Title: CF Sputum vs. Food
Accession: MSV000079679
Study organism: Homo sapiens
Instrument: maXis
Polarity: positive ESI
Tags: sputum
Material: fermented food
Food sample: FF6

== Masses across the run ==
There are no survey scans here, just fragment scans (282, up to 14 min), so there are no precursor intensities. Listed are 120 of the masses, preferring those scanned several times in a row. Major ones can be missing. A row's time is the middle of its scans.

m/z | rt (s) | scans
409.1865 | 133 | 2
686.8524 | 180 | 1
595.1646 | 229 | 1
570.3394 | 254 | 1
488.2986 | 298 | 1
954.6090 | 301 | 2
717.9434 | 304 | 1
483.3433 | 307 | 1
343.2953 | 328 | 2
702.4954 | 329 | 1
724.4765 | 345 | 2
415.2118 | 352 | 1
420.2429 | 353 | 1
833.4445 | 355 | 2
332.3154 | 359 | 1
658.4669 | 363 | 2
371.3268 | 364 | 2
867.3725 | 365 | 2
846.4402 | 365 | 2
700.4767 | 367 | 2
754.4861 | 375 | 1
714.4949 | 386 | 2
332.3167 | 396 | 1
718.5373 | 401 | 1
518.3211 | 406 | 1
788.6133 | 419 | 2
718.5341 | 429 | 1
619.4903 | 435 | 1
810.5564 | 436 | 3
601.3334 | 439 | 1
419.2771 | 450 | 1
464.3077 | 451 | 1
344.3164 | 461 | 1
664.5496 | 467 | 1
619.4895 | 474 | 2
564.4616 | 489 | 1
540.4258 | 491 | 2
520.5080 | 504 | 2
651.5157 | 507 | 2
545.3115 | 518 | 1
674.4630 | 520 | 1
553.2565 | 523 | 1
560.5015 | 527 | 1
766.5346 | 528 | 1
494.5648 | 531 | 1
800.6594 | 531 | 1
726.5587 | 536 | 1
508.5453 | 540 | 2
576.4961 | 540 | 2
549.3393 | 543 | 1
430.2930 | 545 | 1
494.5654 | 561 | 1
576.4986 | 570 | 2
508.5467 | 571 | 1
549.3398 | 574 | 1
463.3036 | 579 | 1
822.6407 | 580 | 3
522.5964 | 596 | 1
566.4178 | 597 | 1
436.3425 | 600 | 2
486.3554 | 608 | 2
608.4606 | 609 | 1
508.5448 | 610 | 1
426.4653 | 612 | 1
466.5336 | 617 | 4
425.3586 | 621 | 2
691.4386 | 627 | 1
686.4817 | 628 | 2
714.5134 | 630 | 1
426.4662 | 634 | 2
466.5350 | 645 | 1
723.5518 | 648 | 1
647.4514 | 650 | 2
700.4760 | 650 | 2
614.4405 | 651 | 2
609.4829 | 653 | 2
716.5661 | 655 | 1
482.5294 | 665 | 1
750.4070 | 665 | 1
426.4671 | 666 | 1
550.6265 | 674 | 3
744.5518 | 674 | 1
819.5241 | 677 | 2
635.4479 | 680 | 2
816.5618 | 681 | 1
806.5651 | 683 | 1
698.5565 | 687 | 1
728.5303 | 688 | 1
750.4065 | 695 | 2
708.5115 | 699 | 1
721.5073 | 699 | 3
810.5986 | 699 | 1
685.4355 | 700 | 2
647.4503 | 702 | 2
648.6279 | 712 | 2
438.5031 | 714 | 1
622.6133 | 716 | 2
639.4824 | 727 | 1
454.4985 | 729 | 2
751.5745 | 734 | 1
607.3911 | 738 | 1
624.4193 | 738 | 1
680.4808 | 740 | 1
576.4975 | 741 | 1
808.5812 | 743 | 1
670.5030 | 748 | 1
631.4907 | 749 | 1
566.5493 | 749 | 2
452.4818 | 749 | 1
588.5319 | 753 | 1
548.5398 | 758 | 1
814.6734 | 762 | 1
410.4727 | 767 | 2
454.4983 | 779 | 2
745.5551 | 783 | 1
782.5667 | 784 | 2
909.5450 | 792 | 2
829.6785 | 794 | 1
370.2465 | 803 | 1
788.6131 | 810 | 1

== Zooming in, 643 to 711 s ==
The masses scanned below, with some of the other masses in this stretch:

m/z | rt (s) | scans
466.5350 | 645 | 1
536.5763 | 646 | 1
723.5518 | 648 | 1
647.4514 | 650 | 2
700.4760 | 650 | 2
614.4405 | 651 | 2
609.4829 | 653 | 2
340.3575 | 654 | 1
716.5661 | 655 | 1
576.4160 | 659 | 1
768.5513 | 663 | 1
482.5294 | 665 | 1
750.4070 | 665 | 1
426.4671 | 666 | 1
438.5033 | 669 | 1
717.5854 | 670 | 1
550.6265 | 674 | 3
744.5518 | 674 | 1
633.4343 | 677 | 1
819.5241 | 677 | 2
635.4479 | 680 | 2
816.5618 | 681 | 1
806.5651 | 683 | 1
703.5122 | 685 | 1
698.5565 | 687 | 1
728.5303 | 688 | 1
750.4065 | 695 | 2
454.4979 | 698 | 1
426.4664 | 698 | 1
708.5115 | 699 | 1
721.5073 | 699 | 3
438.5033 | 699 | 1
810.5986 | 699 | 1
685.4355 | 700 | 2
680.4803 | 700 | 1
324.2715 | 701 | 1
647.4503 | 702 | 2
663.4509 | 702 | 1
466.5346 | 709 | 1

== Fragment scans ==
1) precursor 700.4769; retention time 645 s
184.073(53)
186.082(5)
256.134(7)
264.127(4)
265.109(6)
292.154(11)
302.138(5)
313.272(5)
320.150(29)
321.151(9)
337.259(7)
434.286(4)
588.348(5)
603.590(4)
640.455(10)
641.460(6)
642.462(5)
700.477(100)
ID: Mass differences fit C2H4O2 to 640.455. No formula scored well. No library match.

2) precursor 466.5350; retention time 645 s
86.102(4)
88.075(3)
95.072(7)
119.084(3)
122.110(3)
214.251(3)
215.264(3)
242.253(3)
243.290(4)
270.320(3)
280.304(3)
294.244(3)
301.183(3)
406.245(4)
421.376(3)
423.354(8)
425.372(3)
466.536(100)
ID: Best ion formula, uncertain: C32H68N+.

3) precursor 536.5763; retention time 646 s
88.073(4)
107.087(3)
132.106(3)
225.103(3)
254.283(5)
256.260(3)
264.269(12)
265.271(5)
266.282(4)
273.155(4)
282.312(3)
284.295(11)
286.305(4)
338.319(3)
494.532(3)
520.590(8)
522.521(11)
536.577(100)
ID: Best ion formula, uncertain: C36H74NO+.

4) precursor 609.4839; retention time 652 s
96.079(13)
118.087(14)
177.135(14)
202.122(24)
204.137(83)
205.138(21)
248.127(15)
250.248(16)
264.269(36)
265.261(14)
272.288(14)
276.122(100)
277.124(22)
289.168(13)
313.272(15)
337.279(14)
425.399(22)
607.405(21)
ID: No formula scored well. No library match.

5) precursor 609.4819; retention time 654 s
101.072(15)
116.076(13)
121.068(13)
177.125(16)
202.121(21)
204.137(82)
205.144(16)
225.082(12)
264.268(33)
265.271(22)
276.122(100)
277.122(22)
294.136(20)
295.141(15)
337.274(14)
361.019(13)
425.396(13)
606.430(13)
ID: Small ions: 101.072 C4H9N2O+. No formula scored well. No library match.

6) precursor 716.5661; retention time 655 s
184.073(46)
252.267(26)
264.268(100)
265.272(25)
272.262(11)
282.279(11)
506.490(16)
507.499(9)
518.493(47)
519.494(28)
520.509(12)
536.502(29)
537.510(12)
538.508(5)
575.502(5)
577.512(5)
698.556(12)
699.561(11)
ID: Mass differences fit H2O to 698.556, C6H12O6 to 536.502. No formula scored well. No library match.

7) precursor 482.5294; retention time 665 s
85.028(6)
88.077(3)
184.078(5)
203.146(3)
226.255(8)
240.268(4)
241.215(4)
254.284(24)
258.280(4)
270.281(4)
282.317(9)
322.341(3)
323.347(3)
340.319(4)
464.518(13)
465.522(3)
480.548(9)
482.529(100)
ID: The ion is C32H68NO+. This scan alone may not settle the call.

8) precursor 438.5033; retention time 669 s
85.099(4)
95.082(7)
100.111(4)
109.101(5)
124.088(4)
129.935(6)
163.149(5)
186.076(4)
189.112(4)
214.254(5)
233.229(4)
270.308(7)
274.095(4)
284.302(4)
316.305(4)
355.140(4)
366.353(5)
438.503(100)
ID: Best ion formula, uncertain: C30H64N+.

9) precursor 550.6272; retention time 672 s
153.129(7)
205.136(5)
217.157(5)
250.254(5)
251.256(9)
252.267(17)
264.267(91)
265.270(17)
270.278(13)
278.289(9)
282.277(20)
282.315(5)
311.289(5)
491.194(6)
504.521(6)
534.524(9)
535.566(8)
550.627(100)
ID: Best ion formula, uncertain: C38H80N+.

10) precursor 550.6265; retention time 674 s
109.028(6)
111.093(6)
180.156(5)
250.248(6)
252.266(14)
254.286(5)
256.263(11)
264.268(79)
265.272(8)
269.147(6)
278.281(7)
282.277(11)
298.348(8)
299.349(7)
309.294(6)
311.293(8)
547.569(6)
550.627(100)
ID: Best ion formula, uncertain: C38H80N+. This scan alone may not settle the call.

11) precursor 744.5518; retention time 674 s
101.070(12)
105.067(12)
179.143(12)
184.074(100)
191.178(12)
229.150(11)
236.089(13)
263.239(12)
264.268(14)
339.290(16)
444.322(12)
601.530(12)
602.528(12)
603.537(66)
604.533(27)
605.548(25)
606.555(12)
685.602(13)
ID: Best ion formula, uncertain: C41H79NO8P+. Class: Glycerophospholipids.
Annotated peaks:
  604.533 = C38H70NO4+
  603.537 = C39H71O4+
  602.528 = C35H73NO4P+
  601.530 = C36H74O4P+
  339.290 = C21H39O3+
  264.268 = C18H34N+
  184.074 = C5H15NO4P+
  179.143 = C12H19O+

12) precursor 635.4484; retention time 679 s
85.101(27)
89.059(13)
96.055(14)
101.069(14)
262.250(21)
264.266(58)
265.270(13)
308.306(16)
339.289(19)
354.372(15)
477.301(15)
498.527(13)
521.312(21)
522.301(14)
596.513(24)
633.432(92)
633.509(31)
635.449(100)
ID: Small ions: 96.055 C4H6N3+, 89.059 C4H9O2+, 85.101 C6H13+. No formula scored well. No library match.

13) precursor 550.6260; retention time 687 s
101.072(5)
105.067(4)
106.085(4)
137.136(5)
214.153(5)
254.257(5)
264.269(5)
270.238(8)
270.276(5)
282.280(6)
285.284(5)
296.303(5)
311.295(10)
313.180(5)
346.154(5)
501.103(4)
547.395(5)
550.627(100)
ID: Best ion formula, uncertain: C38H80N+. This scan alone may not settle the call.

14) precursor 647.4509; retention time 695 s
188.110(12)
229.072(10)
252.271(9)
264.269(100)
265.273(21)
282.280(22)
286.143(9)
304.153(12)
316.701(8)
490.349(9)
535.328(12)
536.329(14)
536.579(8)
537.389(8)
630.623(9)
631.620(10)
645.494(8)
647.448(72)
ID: Best ion formula, uncertain: C36H64NaO8+. This ion alone may not settle the call. Much of the strong signal is not assigned to this ion.

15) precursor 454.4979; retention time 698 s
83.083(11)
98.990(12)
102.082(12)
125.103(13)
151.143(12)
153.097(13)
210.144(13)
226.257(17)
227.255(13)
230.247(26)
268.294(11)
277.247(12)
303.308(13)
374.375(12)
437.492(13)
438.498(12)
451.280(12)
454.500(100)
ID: Best ion formula, uncertain: C30H64NO+. This scan alone may not settle the call. Much of the strong signal is not assigned to this ion.

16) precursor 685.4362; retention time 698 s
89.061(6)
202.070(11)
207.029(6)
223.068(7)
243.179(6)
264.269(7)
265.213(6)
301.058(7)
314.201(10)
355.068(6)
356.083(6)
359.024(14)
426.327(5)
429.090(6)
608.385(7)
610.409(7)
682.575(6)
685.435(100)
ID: The ion is C42H63NaO4P+. This ion alone may not settle the call.

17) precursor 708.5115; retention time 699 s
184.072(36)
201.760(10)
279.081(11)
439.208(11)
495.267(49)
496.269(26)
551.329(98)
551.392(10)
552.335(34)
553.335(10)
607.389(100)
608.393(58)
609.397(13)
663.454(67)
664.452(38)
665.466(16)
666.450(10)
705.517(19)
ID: Mass differences fit C2H7N to 663.454. No formula scored well. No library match.

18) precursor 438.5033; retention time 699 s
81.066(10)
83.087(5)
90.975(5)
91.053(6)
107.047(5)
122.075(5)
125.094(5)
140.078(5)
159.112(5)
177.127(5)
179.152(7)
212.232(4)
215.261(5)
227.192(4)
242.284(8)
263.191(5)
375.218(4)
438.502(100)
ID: Best ion formula, uncertain: C30H64N+.

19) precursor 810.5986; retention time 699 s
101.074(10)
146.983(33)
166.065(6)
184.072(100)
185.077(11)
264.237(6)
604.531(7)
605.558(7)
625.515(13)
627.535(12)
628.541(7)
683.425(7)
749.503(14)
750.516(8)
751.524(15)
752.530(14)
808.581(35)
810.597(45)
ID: Best ion formula, uncertain: C46H85NO8P+. This scan alone may not settle the call.

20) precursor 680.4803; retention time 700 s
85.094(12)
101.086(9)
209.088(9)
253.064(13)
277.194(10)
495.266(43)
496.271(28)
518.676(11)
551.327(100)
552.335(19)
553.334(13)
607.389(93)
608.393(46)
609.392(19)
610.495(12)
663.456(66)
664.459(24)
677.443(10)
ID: Best ion formula, uncertain: C42H67NO4P+.

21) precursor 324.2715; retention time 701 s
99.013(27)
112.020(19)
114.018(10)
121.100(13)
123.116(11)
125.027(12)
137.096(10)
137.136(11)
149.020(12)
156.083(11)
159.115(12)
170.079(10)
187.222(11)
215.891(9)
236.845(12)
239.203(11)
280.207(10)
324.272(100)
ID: Small ions: 114.018 C4H4NO3+. No formula scored well. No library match.

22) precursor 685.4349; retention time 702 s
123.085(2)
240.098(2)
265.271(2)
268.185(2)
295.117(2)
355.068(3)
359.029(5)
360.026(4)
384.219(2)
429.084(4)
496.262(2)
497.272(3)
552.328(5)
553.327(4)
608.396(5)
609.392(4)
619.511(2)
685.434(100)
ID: Best ion formula, uncertain: C42H63NaO4P+. This ion alone may not settle the call.

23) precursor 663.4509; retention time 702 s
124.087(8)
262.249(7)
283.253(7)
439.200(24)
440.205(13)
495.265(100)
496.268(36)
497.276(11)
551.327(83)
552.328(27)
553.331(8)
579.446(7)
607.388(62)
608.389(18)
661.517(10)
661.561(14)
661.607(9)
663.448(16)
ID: The ion is C42H64O4P+. This scan alone may not settle the call.

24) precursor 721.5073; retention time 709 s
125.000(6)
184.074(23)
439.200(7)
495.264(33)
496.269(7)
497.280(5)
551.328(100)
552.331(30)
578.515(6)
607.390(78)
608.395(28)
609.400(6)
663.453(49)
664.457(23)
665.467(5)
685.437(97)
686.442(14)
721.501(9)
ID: Best ion formula, uncertain: C44H70N2O4P+. This ion alone may not settle the call.
Annotated peaks:
  721.501 = precursor
  665.467 = C42H66O4P+
  663.453 = C42H64O4P+
  607.390 = C38H56O4P+
  551.328 = C34H48O4P+
  497.280 = C30H42O4P+
  495.264 = C30H40O4P+
  184.074 = C5H15NO4P+
  125.000 = C2H6O4P+

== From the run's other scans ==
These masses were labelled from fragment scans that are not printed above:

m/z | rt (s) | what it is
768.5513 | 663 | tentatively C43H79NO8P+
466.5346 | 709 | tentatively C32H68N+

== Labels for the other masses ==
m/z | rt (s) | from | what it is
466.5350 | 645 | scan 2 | tentatively C32H68N+
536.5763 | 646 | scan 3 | tentatively C36H74NO+
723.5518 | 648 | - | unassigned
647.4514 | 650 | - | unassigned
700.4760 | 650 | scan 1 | unassigned
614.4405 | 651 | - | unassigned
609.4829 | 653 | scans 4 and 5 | unassigned
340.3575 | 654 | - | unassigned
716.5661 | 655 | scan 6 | unassigned
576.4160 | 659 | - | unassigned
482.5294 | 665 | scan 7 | probably C32H68NO+
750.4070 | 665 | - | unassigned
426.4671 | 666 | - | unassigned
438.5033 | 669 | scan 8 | tentatively C30H64N+
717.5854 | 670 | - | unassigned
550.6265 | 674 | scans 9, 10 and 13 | tentatively C38H80N+
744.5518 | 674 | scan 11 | tentatively C41H79NO8P+
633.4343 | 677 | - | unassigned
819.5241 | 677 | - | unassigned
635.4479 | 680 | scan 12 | unassigned
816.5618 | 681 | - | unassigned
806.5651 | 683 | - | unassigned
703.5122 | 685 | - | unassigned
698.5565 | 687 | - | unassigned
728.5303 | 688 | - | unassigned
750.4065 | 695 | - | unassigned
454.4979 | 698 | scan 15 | tentatively C30H64NO+ (the spectrum may be mixed)
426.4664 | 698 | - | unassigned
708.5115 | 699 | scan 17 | unassigned
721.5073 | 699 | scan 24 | tentatively C44H70N2O4P+
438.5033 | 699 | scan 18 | tentatively C30H64N+
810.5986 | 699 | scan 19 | tentatively C46H85NO8P+
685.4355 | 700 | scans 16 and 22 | probably C42H63NaO4P+
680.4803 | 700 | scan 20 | tentatively C42H67NO4P+
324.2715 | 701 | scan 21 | unassigned
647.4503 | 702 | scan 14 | tentatively C36H64NaO8+ (the spectrum may be mixed)
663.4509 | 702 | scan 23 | probably C42H64O4P+